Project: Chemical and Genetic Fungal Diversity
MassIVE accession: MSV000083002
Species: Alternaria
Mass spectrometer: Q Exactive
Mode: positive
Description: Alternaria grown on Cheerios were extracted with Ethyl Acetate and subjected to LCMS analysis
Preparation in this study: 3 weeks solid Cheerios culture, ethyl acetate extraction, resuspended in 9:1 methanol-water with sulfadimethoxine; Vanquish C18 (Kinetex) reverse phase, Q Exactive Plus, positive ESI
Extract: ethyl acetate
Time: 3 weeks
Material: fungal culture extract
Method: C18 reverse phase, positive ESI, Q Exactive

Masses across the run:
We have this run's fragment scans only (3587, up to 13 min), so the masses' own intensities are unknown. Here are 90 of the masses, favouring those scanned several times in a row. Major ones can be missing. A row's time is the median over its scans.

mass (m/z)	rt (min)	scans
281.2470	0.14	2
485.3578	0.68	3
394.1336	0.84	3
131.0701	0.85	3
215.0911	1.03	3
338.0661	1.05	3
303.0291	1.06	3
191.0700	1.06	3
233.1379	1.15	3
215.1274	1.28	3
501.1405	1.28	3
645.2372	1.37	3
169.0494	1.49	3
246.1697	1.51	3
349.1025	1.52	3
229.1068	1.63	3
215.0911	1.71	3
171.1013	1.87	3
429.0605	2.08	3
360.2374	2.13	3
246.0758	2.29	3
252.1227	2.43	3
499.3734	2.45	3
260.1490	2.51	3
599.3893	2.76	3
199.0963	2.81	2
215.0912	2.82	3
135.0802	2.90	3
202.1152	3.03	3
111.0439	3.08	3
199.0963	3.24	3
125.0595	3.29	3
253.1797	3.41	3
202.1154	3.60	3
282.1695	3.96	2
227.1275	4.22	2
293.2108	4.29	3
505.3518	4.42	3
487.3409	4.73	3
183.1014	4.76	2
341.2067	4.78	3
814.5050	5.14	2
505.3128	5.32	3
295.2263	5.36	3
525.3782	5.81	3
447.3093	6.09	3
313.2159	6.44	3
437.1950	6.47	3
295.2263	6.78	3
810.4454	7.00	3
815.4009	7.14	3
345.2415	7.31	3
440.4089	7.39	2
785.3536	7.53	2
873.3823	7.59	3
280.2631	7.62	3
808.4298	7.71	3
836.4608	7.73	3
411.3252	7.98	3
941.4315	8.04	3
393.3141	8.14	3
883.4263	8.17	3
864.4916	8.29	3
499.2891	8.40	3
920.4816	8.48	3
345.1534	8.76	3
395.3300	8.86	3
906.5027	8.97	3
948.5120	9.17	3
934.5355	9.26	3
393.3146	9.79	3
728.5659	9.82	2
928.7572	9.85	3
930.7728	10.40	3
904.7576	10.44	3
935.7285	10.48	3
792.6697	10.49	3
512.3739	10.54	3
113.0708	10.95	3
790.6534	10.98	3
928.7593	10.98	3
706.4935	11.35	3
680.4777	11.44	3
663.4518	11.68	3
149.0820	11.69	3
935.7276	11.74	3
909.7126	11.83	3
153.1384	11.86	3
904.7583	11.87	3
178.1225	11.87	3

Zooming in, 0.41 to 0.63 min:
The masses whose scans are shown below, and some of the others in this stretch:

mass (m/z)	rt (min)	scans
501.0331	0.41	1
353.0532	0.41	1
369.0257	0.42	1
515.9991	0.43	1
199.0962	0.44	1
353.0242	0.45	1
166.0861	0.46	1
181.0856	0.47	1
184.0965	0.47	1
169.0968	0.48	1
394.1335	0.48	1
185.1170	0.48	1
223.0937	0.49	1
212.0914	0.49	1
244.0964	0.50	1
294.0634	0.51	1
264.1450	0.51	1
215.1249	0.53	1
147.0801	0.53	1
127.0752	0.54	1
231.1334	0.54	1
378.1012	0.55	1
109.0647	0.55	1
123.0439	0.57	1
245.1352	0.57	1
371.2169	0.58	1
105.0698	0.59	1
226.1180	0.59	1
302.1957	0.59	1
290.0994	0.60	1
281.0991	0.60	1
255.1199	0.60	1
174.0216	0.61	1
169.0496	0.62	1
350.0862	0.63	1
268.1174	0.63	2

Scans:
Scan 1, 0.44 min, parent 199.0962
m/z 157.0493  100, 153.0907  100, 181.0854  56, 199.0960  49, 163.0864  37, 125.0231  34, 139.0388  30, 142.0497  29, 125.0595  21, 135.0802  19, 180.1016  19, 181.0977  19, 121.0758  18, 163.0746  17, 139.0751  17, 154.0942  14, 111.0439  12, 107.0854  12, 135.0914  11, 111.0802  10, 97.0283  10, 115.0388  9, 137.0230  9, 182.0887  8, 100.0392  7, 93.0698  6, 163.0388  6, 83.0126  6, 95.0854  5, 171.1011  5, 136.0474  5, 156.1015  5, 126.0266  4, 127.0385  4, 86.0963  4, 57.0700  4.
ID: The ion is C10H15O4+. Confidence 1.00.
Peaks:
199.0960 = precursor
181.0854 = C10H13O3+ (H2O lost)
171.1011 = C9H15O3+ (CO lost)
163.0746 = C10H11O2+ (2 H2O lost)
157.0493 = C7H9O4+ (C3H6 lost)
153.0907 = C9H13O2+ (CH2O2 lost)
139.0751 = C8H11O2+ (C2H4O2 lost)
139.0388 = C7H7O3+ (C3H8O lost)
137.0230 = C7H5O3+
135.0802 = C9H11O+ (CH2O2 + H2O lost)
127.0385 = C6H7O3+ (C4H8O lost)
125.0595 = C7H9O2+ (C3H6O2 lost)
125.0231 = C6H5O3+ (C4H10O lost)
115.0388 = C5H7O3+ (C5H8O lost)
111.0802 = C7H11O+ (C3H4O3 lost)
111.0439 = C6H7O2+ (C4H8O2 lost)
107.0854 = C8H11+ (C2H4O4 lost)
97.0283 = C5H5O2+
95.0854 = C7H11+
93.0698 = C7H9+
83.0126 = C4H3O2+
57.0700 = C4H9+

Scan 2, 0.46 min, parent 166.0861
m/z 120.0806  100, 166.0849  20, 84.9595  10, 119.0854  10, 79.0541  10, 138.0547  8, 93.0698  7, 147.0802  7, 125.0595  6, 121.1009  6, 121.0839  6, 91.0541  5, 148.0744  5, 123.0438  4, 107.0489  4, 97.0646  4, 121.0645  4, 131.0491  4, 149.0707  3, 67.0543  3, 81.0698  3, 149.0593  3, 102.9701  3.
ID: The ion is C9H12NO2+. Confidence 1.00.
Peaks:
166.0849 = precursor
138.0547 = C7H8NO2+ (C2H4 lost)
125.0595 = C7H9O2+ (C2H3N lost)
123.0438 = C7H7O2+ (C2H5N lost)
120.0806 = C8H10N+ (CH2O2 lost)
107.0489 = C7H7O+ (C2H5NO lost)
93.0698 = C7H9+ (C2H3NO2 lost)
91.0541 = C7H7+ (C2H5NO2 lost)
79.0541 = C6H7+ (C3H5NO2 lost)

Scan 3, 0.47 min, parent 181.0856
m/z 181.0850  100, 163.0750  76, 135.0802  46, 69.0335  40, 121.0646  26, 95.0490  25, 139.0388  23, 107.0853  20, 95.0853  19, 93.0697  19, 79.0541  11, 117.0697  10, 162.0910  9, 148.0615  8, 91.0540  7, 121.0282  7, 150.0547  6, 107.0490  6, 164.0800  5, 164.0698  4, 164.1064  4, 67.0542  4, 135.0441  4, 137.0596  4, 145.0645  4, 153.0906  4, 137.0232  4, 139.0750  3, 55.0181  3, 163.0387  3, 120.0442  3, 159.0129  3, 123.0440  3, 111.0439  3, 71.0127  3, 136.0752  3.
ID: The ion is C10H13O3+. Confidence 1.00.
Peaks:
181.0850 = precursor
163.0750 = C10H11O2+ (H2O lost)
153.0906 = C9H13O2+ (CO lost)
145.0645 = C10H9O+ (2 H2O lost)
139.0750 = C8H11O2+ (C2H2O lost)
139.0388 = C7H7O3+ (C3H6 lost)
137.0596 = C8H9O2+ (C2H4O lost)
137.0232 = C7H5O3+ (C3H8 lost)
135.0802 = C9H11O+ (CH2O2 lost)
135.0441 = C8H7O2+ (C2H6O lost)
121.0646 = C8H9O+ (C2H4O2 lost)
121.0282 = C7H5O2+ (C3H8O lost)
117.0697 = C9H9+ (CH2O2 + H2O lost)
107.0853 = C8H11+ (C2H2O3 lost)
107.0490 = C7H7O+ (C3H6O2 lost)
95.0853 = C7H11+ (C3H2O3 lost)
95.0490 = C6H7O+ (C4H6O2 lost)
93.0697 = C7H9+ (C3H4O3 lost)
91.0540 = C7H7+ (C3H6O3 lost)
79.0541 = C6H7+
69.0335 = C4H5O+
67.0542 = C5H7+
55.0181 = C3H3O+

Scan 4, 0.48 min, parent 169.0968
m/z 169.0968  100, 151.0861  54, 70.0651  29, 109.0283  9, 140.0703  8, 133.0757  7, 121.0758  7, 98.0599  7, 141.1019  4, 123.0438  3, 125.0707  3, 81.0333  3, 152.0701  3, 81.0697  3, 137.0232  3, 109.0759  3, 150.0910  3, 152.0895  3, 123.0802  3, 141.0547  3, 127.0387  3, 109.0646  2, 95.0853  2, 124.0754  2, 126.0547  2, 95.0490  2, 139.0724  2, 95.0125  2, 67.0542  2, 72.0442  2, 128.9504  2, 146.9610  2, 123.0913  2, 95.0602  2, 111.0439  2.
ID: Tentative composition C8H13N2O2+. Confidence 0.78.
Peaks:
169.0968 = precursor
152.0701 = C8H10NO2+ (NH3 lost)
151.0861 = C8H11N2O+ (H2O lost)
141.1019 = C7H13N2O+ (CO lost)
140.0703 = C7H10NO2+ (CH3N lost)
133.0757 = C8H9N2+ (2 H2O lost)
126.0547 = C6H8NO2+ (C2H5N lost)
125.0707 = C6H9N2O+ (C2H4O lost)
124.0754 = C7H10NO+ (CH3NO lost)
123.0438 = C7H7O2+ (CH6N2 lost)
121.0758 = C7H9N2+ (CH4O2 lost)
109.0759 = C6H9N2+ (C2H4O2 lost)
109.0646 = C7H9O+ (CH4N2O lost)
109.0283 = C6H5O2+ (C2H8N2 lost)
98.0599 = C5H8NO+ (C3H5NO lost)
95.0853 = C7H11+ (CH2N2O2 lost)
95.0490 = C6H7O+ (C2H6N2O lost)
81.0697 = C6H9+ (C2H4N2O2 lost)
81.0333 = C5H5O+ (C3H8N2O lost)
70.0651 = C4H8N+ (C4H5NO2 lost)

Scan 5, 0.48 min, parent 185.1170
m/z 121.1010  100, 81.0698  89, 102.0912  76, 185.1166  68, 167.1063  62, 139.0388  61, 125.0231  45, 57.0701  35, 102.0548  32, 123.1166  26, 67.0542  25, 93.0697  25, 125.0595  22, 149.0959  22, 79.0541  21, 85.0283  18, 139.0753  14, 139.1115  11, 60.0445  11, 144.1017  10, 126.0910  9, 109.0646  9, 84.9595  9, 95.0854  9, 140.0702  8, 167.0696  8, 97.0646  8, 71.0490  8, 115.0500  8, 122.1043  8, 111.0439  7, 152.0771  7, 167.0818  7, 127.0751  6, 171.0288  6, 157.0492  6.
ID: Likely formula C10H16O3 ([M+H]+, ion C10H17O3+). Confidence 0.92.
Peaks:
185.1166 = precursor
167.1063 = C10H15O2+ (H2O lost)
149.0959 = C10H13O+ (2 H2O lost)
139.1115 = C9H15O+ (CH2O2 lost)
139.0753 = C8H11O2+ (C2H6O lost)
127.0751 = C7H11O2+ (C3H6O lost)
125.0595 = C7H9O2+ (C3H8O lost)
123.1166 = C9H15+ (CH2O3 lost)
111.0439 = C6H7O2+ (C4H10O lost)
109.0646 = C7H9O+ (C3H8O2 lost)
97.0646 = C6H9O+ (C4H8O2 lost)
95.0854 = C7H11+ (C3H6O3 lost)
93.0697 = C7H9+ (C3H8O3 lost)
85.0283 = C4H5O2+
81.0698 = C6H9+
79.0541 = C6H7+
71.0490 = C4H7O+
67.0542 = C5H7+
57.0701 = C4H9+

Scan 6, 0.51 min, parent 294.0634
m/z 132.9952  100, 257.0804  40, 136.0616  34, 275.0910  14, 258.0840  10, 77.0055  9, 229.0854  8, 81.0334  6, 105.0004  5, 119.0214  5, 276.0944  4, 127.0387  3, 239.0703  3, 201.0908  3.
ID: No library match. Formula: undetermined. By mass alone: 136.0616 C5H6N5+, 81.0334 C5H5O+.

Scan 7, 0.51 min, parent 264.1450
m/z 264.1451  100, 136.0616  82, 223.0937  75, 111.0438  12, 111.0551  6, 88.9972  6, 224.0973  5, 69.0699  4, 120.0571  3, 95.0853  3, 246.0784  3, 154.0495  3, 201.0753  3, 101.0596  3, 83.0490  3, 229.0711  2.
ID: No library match. Formula: undetermined. By mass alone: 136.0616 C5H6N5+, 111.0551 C5H7N2O+.

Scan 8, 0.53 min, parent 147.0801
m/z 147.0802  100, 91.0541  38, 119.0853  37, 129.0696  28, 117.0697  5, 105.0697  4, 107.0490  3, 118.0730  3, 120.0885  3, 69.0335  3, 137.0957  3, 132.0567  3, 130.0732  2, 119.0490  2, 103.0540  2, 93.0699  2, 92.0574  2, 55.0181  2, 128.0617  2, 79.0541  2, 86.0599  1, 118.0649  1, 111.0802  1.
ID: The ion is C10H11O+. Confidence 1.00.
Peaks:
147.0802 = precursor
129.0696 = C10H9+ (H2O lost)
119.0853 = C9H11+ (CO lost)
119.0490 = C8H7O+ (C2H4 lost)
117.0697 = C9H9+ (CH2O lost)
107.0490 = C7H7O+ (C3H4 lost)
105.0697 = C8H9+ (C2H2O lost)
103.0540 = C8H7+ (C2H4O lost)
93.0699 = C7H9+ (C3H2O lost)
91.0541 = C7H7+ (C3H4O lost)
79.0541 = C6H7+ (C4H4O lost)
69.0335 = C4H5O+ (C6H6 lost)
55.0181 = C3H3O+ (C7H8 lost)

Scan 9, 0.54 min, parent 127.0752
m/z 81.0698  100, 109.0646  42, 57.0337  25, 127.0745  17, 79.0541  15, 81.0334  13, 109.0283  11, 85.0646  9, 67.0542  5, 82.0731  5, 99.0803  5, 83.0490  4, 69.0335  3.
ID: Likely formula C7H10O2 ([M+H]+, ion C7H11O2+). Confidence 0.88.
Peaks:
127.0745 = precursor
109.0646 = C7H9O+ (H2O lost)
99.0803 = C6H11O+ (CO lost)
85.0646 = C5H9O+ (C2H2O lost)
81.0698 = C6H9+ (CH2O2 lost)
81.0334 = C5H5O+ (C2H6O lost)
79.0541 = C6H7+ (CH4O2 lost)
67.0542 = C5H7+ (C2H4O2 lost)
57.0337 = C3H5O+ (C4H6O lost)

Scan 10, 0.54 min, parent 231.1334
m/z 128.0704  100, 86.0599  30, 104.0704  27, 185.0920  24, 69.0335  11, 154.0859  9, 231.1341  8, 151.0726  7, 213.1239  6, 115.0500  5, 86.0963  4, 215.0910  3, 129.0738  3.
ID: Likely formula C10H18N2O4 ([M+H]+, ion C10H19N2O4+). Confidence 0.91.
Candidates for C10H18N2O4 [M+H]+, with the chance of each:
CC(=O)NC(C)CC(=O)NC(C)CC(=O)O (in silico), p=11%
not listed, p=89%
Peaks:
231.1341 = precursor
213.1239 = C10H17N2O3+ (H2O lost)
185.0920 = C8H13N2O3+ (C2H6O lost)
154.0859 = C8H12NO2+ (C2H7NO2 lost)
128.0704 = C6H10NO2+
115.0500 = C4H7N2O2+
104.0704 = C4H10NO2+
86.0599 = C4H8NO+
69.0335 = C4H5O+

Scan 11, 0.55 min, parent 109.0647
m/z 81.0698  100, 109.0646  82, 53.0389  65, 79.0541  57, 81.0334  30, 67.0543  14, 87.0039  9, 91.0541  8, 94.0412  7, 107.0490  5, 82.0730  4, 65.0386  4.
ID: Comes out with scan 9, and the two masses fit one molecule, C7H10O2, as [M+H]+ there and [M+H-H2O]+ here. The ion is then C7H9O+.
Peaks:
109.0646 = precursor
91.0541 = C7H7+ (H2O lost)
81.0698 = C6H9+ (CO lost)
81.0334 = C5H5O+ (C2H4 lost)
79.0541 = C6H7+ (CH2O lost)
67.0543 = C5H7+ (C2H2O lost)
53.0389 = C4H5+ (C3H4O lost)

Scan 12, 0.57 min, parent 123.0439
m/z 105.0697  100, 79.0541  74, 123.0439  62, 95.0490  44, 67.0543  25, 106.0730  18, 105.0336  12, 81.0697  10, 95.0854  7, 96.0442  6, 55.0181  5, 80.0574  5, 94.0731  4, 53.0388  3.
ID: Tentative composition C7H7O2+. Confidence 0.77.
Peaks:
123.0439 = precursor
105.0336 = C7H5O+ (H2O lost)
95.0490 = C6H7O+ (CO lost)
79.0541 = C6H7+ (CO2 lost)
67.0543 = C5H7+ (C2O2 lost)
55.0181 = C3H3O+ (C4H4O lost)

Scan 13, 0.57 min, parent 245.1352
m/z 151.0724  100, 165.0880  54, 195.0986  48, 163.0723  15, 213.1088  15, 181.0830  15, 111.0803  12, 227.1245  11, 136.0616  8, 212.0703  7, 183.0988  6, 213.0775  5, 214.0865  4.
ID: Tentative composition C8H17N6O3+. Confidence 0.70.
Peaks:
227.1245 = C8H15N6O2+ (H2O lost)
213.1088 = C7H13N6O2+ (CH4O lost)
195.0986 = C7H11N6O+
183.0988 = C6H11N6O+ (C2H6O2 lost)
181.0830 = C6H9N6O+
165.0880 = C6H9N6+
163.0723 = C6H7N6+
136.0616 = C5H6N5+

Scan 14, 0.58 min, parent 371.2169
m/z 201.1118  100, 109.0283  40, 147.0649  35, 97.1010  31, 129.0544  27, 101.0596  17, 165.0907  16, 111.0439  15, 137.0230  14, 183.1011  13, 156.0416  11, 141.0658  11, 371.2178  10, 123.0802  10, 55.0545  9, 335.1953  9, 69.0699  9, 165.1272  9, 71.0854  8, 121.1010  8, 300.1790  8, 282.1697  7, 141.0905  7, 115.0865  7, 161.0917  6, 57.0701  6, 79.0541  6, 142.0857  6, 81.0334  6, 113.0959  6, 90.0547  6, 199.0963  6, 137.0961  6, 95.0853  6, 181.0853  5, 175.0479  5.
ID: Tentative composition C18H31N2O6+. Another ion of the same compound would help confirm this. Confidence 0.69.
Peaks:
371.2178 = precursor
335.1953 = C18H27N2O4+ (2 H2O lost)
282.1697 = C15H24NO4+ (C3H7NO2 lost)
201.1118 = C10H17O4+
199.0963 = C10H15O4+
183.1011 = C10H15O3+
181.0853 = C10H13O3+
165.1272 = C11H17O+
165.0907 = C10H13O2+
161.0917 = C6H13N2O3+
156.0416 = C7H8O4+•
147.0649 = C6H11O4+
142.0857 = C7H12NO2+
141.0905 = C8H13O2+
141.0658 = C6H9N2O2+
137.0961 = C9H13O+
137.0230 = C7H5O3+
129.0544 = C6H9O3+
123.0802 = C8H11O+
115.0865 = C5H11N2O+
113.0959 = C7H13O+
111.0439 = C6H7O2+
109.0283 = C6H5O2+
101.0596 = C5H9O2+
97.1010 = C7H13+
95.0853 = C7H11+
90.0547 = C3H8NO2+
81.0334 = C5H5O+
79.0541 = C6H7+
71.0854 = C5H11+
69.0699 = C5H9+
57.0701 = C4H9+
55.0545 = C4H7+

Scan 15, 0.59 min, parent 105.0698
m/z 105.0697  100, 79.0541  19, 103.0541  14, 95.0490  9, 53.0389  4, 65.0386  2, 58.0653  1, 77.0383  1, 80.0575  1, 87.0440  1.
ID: The ion is C8H9+.

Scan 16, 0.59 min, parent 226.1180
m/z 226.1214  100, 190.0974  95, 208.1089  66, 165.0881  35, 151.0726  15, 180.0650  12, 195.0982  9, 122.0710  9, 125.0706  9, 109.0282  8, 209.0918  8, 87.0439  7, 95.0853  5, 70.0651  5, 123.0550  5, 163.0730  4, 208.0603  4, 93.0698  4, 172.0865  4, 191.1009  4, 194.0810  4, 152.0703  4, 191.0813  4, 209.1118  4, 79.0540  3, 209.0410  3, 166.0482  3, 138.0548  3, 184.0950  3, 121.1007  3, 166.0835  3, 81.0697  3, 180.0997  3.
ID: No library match. Formula: undetermined. Precursor loses 2 H2O to 190.0974. By mass alone: 125.0706 C6H9N2O+, 122.0710 C6H8N3+, 109.0282 C6H5O2+, 95.0853 C7H11+, 87.0439 C4H7O2+, 70.0651 C4H8N+.

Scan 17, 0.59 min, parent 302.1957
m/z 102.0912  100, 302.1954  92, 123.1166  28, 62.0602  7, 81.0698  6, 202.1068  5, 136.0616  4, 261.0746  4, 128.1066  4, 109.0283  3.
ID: [M+H]+ of C15H27NO5; best candidate, uncertain: CC1(C)CC(OC(=O)CCC(=O)O)CC(C)(C)N1CCO. Confidence 0.62.
Candidates for C15H27NO5 [M+H]+, with the chance of each:
CC1(C)CC(OC(=O)CCC(=O)O)CC(C)(C)N1CCO, p=62%
CC1(C)CC(O)CC(C)(C)N1CCOC(=O)CCC(=O)O, p=5%
CCON1C(C)(C)CC(OC(=O)CCC(=O)O)CC1(C)C, p=4%
CC(O)N1C(C)(C)CC(OC(=O)CCC(=O)O)CC1(C)C, p=3%
not listed, p=26%
Peaks:
302.1954 = precursor
202.1068 = C9H16NO4+
123.1166 = C9H15+
102.0912 = C5H12NO+
81.0698 = C6H9+
62.0602 = C2H8NO+

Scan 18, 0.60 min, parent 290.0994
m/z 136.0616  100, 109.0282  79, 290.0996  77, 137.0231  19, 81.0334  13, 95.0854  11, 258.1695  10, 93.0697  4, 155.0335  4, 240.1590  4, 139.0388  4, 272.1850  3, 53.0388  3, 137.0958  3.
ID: Tentative composition C13H17NNaO5+. Another ion of the same compound would help confirm this. Confidence 0.67.
Peaks:
290.0996 = precursor
137.0231 = C7H5O3+
109.0282 = C6H5O2+
95.0854 = C7H11+
93.0697 = C7H9+
81.0334 = C5H5O+

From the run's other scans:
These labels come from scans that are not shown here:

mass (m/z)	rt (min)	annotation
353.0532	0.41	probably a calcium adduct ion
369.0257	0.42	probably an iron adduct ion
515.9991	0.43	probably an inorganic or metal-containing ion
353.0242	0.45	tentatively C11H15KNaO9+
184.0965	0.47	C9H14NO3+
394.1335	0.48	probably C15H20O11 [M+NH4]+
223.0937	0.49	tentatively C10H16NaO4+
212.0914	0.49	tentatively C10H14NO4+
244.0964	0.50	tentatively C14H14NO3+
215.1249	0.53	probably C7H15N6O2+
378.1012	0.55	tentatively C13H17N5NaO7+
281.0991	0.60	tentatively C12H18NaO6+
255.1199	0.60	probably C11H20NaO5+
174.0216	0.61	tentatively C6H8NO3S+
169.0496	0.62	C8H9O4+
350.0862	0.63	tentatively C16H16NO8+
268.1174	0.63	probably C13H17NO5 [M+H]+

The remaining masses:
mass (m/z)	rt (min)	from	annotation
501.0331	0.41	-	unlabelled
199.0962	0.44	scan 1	C10H15O4+
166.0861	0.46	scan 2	C9H12NO2+
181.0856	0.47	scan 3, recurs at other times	C10H13O3+ (perhaps background, or a peak's tail)
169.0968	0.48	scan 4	tentatively C8H13N2O2+
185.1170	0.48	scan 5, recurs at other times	probably C10H16O3 [M+H]+ (perhaps background, or a peak's tail)
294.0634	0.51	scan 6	unlabelled
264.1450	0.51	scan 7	unlabelled
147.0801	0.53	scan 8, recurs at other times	C10H11O+ (perhaps background, or a peak's tail)
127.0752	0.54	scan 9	probably C7H10O2 [M+H]+
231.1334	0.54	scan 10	probably C10H18N2O4 [M+H]+
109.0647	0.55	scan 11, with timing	probably [M+H-H2O]+ of the molecule that gives 127.0752 (C7H10O2)
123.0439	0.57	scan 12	tentatively C7H7O2+
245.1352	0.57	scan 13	tentatively C8H17N6O3+
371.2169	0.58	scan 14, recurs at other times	tentatively C18H31N2O6+ (perhaps background, or a peak's tail)
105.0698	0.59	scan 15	probably C8H9+
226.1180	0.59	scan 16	unlabelled
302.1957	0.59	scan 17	tentatively CC1(C)CC(OC(=O)CCC(=O)O)CC(C)(C)N1CCO, C15H27NO5 [M+H]+, usually a lab contaminant
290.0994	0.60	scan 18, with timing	probably [M+Na]+ of the molecule that gives 268.1174 (C13H17NO5)

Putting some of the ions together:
- At 0.54 min, 2 masses probably come from one molecule, C7H10O2: 127.0752 [M+H]+ and 109.0647 [M+H-H2O]+.
- At 0.63 min, 2 masses probably come from one molecule, C13H17NO5: 268.1174 [M+H]+ and 290.0994 [M+Na]+.